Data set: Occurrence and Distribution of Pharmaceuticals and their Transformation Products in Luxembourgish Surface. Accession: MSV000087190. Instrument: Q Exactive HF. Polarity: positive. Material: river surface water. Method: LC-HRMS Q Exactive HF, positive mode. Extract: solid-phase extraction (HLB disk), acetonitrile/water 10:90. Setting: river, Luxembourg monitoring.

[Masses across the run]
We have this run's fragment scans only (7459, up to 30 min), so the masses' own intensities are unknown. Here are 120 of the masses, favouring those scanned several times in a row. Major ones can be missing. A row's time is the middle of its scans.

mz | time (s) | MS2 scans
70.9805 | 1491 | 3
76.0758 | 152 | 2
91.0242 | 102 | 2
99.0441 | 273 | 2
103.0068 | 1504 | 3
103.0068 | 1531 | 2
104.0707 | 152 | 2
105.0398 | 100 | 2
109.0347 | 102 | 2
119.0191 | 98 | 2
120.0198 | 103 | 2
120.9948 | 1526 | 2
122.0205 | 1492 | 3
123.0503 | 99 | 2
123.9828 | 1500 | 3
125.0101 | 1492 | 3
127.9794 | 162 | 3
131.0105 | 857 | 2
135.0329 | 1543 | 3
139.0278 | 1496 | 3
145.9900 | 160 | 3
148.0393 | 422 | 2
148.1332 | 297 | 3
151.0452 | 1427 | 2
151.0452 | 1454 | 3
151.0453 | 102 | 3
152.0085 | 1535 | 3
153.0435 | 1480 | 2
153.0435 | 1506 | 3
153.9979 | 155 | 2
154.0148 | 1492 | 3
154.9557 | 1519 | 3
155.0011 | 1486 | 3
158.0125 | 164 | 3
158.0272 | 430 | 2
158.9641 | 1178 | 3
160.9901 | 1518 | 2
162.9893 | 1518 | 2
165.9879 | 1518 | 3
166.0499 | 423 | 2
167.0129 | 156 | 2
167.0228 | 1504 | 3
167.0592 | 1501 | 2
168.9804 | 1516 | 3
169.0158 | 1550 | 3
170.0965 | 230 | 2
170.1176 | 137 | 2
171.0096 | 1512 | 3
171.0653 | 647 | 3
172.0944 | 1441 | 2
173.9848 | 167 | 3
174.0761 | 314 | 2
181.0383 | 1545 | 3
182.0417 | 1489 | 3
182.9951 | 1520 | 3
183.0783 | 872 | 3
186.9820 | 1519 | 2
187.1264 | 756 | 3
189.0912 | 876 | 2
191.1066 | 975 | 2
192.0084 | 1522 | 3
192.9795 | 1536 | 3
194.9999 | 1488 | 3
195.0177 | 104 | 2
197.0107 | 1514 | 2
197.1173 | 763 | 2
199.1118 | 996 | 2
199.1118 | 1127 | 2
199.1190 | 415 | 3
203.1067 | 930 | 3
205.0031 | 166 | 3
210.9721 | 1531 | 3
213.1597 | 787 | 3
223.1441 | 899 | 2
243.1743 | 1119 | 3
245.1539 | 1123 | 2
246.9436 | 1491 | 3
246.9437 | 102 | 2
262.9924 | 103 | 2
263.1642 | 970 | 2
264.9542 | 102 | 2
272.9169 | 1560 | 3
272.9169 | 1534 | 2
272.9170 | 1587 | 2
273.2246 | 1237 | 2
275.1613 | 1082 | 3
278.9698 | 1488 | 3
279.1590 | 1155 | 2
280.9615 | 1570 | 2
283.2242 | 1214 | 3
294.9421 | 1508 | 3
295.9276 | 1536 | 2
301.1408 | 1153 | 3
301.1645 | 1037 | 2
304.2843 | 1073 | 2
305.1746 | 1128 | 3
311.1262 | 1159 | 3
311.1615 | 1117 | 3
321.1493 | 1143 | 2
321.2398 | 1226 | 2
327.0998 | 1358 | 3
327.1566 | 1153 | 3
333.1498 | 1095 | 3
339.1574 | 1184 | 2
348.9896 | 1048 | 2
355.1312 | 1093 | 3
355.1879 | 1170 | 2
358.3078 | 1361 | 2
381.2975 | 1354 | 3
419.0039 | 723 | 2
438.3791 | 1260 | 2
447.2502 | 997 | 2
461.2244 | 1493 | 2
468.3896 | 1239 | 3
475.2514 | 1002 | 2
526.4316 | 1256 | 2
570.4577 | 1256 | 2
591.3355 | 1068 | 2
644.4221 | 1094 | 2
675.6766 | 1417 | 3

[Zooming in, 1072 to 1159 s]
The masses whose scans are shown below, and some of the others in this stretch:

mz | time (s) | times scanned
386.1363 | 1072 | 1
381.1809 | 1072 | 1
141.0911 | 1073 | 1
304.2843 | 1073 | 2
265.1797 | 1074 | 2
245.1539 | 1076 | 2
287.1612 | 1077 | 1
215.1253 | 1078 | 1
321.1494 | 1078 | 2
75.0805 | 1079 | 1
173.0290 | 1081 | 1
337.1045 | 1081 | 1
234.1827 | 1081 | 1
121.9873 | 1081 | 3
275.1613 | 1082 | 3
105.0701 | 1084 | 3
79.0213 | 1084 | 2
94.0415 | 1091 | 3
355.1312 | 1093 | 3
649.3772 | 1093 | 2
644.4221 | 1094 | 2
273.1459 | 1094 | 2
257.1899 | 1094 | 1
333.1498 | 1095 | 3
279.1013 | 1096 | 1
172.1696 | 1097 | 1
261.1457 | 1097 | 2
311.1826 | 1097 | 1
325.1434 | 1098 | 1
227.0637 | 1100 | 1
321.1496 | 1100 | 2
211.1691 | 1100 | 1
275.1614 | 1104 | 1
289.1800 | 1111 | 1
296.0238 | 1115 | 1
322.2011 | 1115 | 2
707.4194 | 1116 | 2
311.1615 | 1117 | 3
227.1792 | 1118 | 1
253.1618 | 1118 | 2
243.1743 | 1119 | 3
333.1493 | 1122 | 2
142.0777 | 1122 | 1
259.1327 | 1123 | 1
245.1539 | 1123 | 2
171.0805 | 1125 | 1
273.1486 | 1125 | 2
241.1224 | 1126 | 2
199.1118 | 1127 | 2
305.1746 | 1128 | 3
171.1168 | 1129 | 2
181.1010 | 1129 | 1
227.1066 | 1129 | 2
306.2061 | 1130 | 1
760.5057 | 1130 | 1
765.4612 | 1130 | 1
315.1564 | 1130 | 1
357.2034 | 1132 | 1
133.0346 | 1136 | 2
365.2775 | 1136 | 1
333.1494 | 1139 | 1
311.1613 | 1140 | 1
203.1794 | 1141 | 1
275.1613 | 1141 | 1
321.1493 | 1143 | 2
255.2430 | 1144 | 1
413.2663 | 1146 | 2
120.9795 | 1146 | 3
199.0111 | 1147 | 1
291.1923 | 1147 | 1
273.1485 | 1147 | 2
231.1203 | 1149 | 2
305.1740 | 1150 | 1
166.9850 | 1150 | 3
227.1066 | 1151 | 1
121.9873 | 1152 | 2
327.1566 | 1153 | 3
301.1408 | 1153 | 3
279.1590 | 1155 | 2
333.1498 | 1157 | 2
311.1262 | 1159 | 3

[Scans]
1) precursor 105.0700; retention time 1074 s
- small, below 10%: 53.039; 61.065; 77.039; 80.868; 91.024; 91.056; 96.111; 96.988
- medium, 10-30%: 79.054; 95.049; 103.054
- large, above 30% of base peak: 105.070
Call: Assigned ions: 79.054 C6H7+, 77.039 C6H5+, 53.039 C4H5+. Ion formula C8H9+; adduct and structure open.

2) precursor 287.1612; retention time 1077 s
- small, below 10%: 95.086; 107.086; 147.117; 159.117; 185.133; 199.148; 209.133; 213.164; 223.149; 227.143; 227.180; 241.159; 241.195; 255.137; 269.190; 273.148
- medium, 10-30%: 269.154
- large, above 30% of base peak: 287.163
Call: Ion formula C16H24NaO3+; adduct and structure open. Another ion of the same compound would help confirm this. Confidence 0.94.

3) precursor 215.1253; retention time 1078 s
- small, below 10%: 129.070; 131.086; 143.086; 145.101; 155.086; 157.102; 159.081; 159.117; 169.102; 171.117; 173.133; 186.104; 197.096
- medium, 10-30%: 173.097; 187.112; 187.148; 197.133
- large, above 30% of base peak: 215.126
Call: No formula scored well. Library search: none.

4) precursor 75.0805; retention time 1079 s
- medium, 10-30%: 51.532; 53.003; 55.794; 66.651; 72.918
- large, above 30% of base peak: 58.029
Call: Likely formula C4H10O ([M+H]+, ion C4H11O+).

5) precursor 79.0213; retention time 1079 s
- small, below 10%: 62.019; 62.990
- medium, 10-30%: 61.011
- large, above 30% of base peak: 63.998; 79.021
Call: Mass differences fit H2O to 61.011. C2H6OS, seen as [M+H]+; assigned to Dimethyl sulfoxide, C[S+](C)[O-]. Confidence 0.90.
Structure candidates for C2H6OS [M+H]+, most likely first:
- Dimethyl sulfoxide, C[S+](C)[O-] (0.90)
- not listed (0.10)

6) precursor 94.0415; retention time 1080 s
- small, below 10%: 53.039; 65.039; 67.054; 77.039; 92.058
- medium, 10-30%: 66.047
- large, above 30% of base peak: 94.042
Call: Mass differences fit CO to 66.047. Low-mass fragments fit 77.039 C6H5+, 65.039 C5H5+, 53.039 C4H5+. No formula scored well. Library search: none.

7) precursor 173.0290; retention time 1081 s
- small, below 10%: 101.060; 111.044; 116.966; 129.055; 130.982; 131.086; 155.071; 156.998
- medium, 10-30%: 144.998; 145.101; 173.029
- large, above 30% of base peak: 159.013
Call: Mass differences fit C2H4 to 144.998. No formula scored well. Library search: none.

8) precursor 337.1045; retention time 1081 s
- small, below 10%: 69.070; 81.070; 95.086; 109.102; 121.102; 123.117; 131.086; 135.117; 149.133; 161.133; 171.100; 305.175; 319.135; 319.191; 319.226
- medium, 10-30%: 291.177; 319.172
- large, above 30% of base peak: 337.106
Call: Fragments: 109.102 C8H13+, 95.086 C7H11+. Best ion formula, uncertain: C18H18NaO5+.

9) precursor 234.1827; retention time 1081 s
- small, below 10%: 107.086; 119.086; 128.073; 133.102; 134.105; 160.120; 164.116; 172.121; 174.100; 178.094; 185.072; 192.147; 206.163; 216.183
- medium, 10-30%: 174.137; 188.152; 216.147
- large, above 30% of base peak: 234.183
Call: Ion formula C13H25NNaO+; adduct and structure open. Another ion of the same compound would help confirm this.

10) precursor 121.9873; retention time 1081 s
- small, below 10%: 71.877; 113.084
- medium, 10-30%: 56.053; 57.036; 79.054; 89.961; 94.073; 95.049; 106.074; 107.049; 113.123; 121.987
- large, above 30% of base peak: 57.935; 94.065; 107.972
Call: Likely inorganic or metal-containing ion. This scan alone may not settle the call. Confidence 0.78.

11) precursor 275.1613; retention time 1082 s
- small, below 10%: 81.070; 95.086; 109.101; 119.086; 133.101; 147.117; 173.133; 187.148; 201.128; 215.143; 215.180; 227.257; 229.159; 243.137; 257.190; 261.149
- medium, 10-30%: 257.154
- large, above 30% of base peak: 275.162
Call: Best ion formula, uncertain: C15H24NaO3+. Another ion of the same compound would help confirm this. Confidence 0.90.

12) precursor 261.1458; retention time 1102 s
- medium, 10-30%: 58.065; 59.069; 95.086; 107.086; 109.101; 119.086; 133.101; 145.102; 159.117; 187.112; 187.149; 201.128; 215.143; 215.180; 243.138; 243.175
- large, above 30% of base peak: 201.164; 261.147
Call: Best ion formula, uncertain: C14H22NaO3+. Another ion of the same compound would help confirm this. Confidence 0.89.

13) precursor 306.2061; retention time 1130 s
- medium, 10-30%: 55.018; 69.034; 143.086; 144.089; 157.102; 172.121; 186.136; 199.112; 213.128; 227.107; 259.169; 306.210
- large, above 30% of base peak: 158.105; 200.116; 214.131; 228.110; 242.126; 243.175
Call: Assigned ions: 243.175 C17H23O+, 157.102 C12H13+, 69.034 C4H5O+. Best ion formula, uncertain: C18H28NO3+.

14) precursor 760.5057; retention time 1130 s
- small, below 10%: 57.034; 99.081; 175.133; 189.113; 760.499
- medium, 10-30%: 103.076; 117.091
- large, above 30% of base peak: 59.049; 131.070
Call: Low-mass fragments fit 103.076 C5H11O2+, 59.049 C3H7O+. No formula scored well. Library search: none.

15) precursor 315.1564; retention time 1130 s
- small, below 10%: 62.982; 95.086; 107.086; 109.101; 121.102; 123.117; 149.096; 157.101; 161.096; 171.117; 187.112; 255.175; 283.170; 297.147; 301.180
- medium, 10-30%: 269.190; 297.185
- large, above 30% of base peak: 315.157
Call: Mass differences fit H2O to 297.147. Best ion formula, uncertain: C17H24NaO4+. This scan alone may not settle the call. Confidence 0.77.

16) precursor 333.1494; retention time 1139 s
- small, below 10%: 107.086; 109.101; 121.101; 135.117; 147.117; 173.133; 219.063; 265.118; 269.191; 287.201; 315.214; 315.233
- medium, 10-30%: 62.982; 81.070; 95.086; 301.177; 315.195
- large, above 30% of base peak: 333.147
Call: Low-mass fragments fit 121.101 C9H13+, 109.101 C8H13+, 107.086 C8H11+, 95.086 C7H11+, 81.070 C6H9+. No formula scored well. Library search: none.

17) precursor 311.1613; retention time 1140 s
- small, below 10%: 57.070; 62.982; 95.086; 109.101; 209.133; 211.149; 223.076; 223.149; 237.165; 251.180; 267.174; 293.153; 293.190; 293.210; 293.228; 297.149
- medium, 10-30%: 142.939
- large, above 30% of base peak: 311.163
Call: Best ion formula, uncertain: C18H24NaO3+. Another ion of the same compound would help confirm this. Confidence 0.83.

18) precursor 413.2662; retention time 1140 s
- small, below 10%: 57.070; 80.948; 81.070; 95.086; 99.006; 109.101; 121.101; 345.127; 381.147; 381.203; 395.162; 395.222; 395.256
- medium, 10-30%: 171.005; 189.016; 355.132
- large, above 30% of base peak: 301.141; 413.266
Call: Tentatively Diisooctyl phthalate, CC(C)CCCCCOC(=O)c1ccccc1C(=O)OCCCCCC(C)C or a related isomer (C24H38O4, [M+Na]+). Confidence 0.56. Likely class: Benzene and substituted derivatives.
Structure candidates for C24H38O4 [M+Na]+, most likely first:
- Diisooctyl phthalate, CC(C)CCCCCOC(=O)c1ccccc1C(=O)OCCCCCC(C)C (0.26)
- Dioctyl Phthalate, CCCCCCCCOC(=O)c1ccccc1C(=O)OCCCCCCCC (0.18)
- CCCCCCC(C)OC(=O)c1ccccc1C(=O)OC(C)CCCCCC (0.07)
- not listed (0.49)

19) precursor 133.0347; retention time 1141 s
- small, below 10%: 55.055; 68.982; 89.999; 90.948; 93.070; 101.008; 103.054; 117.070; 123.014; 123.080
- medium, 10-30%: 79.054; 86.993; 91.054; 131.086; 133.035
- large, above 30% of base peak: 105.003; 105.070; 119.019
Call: Reads as magnesium adduct ion (MgC3H9O4+). Confidence 0.83.

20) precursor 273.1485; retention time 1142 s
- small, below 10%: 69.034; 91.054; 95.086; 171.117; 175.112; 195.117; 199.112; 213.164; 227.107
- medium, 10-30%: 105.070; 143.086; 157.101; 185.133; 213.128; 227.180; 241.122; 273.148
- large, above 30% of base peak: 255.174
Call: Mass differences fit CH4O to 241.122, C2H4O2 to 213.128. Best ion formula, uncertain: C17H21O3+.

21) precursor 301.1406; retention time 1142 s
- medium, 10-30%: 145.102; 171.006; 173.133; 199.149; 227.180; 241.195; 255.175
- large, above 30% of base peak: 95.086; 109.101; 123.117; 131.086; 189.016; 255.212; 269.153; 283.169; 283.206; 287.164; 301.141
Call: Best ion formula, uncertain: C16H22NaO4+. This scan alone may not settle the call. Confidence 0.86.

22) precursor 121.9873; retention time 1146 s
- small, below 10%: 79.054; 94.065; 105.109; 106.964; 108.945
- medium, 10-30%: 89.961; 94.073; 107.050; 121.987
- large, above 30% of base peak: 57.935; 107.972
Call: Likely inorganic or metal-containing ion. This scan alone may not settle the call. Confidence 0.78.

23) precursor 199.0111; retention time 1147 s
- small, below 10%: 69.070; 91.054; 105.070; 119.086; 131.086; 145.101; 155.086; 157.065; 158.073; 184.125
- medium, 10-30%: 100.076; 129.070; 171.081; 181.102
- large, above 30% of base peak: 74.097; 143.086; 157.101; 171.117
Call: Reads as nickel adduct ion (NiC4H13O5+). This scan alone may not settle the call. Confidence 0.72.

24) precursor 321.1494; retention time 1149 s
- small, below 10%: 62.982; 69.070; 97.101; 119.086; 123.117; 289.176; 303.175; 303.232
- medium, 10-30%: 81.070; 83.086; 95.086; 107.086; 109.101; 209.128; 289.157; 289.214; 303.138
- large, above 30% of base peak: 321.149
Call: Mass differences fit H2O to 303.138. Best ion formula, uncertain: C21H21O3+. This scan alone may not settle the call.

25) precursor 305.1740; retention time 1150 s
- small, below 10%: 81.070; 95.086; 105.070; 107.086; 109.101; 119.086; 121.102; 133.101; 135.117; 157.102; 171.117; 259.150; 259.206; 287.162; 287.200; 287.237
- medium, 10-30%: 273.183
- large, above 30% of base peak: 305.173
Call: Best ion formula, uncertain: C18H25O4+. This scan alone may not settle the call. Confidence 0.80.

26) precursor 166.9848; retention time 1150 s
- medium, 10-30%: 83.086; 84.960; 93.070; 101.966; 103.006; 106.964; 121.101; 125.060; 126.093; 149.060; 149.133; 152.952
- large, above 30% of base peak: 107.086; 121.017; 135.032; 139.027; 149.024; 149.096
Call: Likely inorganic or metal-containing ion. This scan alone may not settle the call. Confidence 0.78.

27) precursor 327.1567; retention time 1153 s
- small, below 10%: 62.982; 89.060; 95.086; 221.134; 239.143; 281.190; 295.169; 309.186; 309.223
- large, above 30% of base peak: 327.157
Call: Fragment formulas: 239.143 C17H19O+, 221.134 C17H17+, 95.086 C7H11+. Likely formula C18H24O4 ([M+Na]+, ion C18H24NaO4+).

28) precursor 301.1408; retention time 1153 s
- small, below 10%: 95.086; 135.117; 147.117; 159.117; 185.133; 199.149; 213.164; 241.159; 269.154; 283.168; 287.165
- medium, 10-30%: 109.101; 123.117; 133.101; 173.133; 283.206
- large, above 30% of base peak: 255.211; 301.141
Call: Assigned ions: 123.117 C9H15+, 109.101 C8H13+. Likely formula C16H22O4 ([M+Na]+, ion C16H22NaO4+). Confidence 0.75.
Structure candidates for C16H22O4 [M+Na]+, most likely first:
- Dibutyl phthalate, CCCCOC(=O)c1ccccc1C(=O)OCCCC (0.08)
- Dibutyl terephthalate, CCCCOC(=O)c1ccc(C(=O)OCCCC)cc1 (0.07)
- Diisobutyl phthalate, CC(C)COC(=O)c1ccccc1C(=O)OCC(C)C (0.03)
- not listed (0.82)

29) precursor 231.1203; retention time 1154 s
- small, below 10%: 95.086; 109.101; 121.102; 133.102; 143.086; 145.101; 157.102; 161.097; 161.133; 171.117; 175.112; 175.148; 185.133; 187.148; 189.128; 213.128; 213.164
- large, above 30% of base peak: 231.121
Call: Low-mass fragments fit 171.117 C13H15+, 157.102 C12H13+, 145.101 C11H13+, 143.086 C11H11+, 95.086 C7H11+. No formula scored well. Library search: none.

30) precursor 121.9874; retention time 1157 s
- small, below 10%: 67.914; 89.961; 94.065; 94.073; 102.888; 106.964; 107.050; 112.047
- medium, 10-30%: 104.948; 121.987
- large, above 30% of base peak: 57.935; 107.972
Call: Likely inorganic or metal-containing ion. Confidence 0.80.

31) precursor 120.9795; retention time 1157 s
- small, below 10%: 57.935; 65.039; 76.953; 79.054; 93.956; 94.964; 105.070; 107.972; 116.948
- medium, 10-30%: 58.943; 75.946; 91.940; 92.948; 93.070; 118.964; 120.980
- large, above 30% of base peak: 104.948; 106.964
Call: Likely inorganic or metal-containing ion. Confidence 0.80.

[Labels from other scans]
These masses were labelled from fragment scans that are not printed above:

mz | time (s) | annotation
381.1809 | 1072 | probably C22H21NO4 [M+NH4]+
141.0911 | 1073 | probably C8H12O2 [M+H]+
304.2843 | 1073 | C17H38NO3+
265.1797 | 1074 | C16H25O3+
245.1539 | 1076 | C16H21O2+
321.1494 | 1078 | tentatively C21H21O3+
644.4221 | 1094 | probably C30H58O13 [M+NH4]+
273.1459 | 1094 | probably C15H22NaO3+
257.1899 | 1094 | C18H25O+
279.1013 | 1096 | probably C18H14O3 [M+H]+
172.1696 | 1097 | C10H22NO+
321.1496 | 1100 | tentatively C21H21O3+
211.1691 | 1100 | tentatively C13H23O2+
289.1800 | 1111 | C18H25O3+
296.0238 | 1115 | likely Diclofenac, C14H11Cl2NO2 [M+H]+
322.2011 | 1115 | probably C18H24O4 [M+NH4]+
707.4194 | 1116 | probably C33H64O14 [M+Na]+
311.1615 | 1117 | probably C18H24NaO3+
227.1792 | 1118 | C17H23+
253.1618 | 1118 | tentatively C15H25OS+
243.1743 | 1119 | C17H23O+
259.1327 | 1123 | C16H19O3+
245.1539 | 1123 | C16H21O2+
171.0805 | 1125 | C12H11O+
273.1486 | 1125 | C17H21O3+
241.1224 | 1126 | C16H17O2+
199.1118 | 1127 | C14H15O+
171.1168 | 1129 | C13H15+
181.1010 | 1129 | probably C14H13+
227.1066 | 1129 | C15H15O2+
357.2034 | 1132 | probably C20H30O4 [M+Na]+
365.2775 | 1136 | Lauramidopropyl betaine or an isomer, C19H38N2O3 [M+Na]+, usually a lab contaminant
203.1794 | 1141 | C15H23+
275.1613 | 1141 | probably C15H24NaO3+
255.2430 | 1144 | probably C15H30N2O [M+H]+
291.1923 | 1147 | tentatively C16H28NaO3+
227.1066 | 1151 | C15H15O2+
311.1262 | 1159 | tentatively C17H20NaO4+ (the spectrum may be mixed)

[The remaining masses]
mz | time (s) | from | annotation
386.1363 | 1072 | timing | probably [M+Na]+ of the molecule that gives 381.1809 (C22H21NO4)
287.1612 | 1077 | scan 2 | probably C16H24NaO3+
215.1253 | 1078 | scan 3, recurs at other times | no label (perhaps background, or a peak's tail)
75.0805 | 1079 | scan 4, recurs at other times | probably C4H10O [M+H]+ (perhaps background, or a peak's tail)
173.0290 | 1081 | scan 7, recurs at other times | no label (perhaps background, or a peak's tail)
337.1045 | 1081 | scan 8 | tentatively C18H18NaO5+
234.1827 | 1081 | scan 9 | probably C13H25NNaO+
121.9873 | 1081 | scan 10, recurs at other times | probably an inorganic or metal-containing ion (perhaps background, or a peak's tail)
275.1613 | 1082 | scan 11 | tentatively C15H24NaO3+
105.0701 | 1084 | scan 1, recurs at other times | probably C8H9+ (perhaps background, or a peak's tail)
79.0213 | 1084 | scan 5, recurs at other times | Dimethyl sulfoxide, C2H6OS [M+H]+, usually a lab contaminant (perhaps background, or a peak's tail)
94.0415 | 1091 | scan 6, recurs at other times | no label (perhaps background, or a peak's tail)
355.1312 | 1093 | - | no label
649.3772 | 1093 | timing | probably [M+Na]+ of the molecule that gives 644.4221 (C30H58O13)
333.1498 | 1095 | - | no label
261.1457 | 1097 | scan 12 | tentatively C14H22NaO3+
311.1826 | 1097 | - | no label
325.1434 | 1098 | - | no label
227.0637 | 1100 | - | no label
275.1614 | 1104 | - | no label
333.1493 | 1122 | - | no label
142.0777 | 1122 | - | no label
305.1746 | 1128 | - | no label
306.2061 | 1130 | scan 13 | tentatively C18H28NO3+
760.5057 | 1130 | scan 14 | no label
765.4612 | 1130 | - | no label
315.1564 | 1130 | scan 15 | tentatively C17H24NaO4+
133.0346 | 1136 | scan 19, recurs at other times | probably a magnesium adduct ion (perhaps background, or a peak's tail)
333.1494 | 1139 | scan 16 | no label
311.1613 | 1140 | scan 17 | tentatively C18H24NaO3+
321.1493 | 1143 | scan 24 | tentatively C21H21O3+
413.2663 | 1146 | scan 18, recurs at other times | tentatively Diisooctyl phthalate or an isomer, C24H38O4 [M+Na]+, usually a lab contaminant (perhaps background, or a peak's tail)
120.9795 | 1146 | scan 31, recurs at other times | probably an inorganic or metal-containing ion (perhaps background, or a peak's tail)
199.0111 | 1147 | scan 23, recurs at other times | probably a nickel adduct ion (perhaps background, or a peak's tail)
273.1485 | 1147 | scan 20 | tentatively C17H21O3+
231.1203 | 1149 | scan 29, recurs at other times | no label (perhaps background, or a peak's tail)
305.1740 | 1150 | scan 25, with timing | probably [M+H]+ of the molecule that gives 327.1566 (C18H24O4)
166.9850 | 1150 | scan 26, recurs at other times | probably an inorganic or metal-containing ion (perhaps background, or a peak's tail)
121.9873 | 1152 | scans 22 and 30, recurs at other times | probably an inorganic or metal-containing ion (perhaps background, or a peak's tail)
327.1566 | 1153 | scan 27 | probably C18H24O4 [M+Na]+
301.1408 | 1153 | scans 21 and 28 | probably C16H22O4 [M+Na]+
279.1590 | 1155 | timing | probably [M+H]+ of the molecule that gives 301.1408 (C16H22O4)
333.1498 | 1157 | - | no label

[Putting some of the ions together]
- At 1072 s, 2 masses probably come from one molecule, C22H21NO4: 381.1809 [M+NH4]+ and 386.1363 [M+Na]+.
- At 1094 s, 2 masses probably come from one molecule, C30H58O13: 644.4221 [M+NH4]+ and 649.3772 [M+Na]+.
- At 1153 s, 2 masses probably come from one molecule, C18H24O4: 327.1566 [M+Na]+ and 305.1740 [M+H]+.
- At 1153 s, 2 masses probably come from one molecule, C16H22O4: 301.1408 [M+Na]+ and 279.1590 [M+H]+.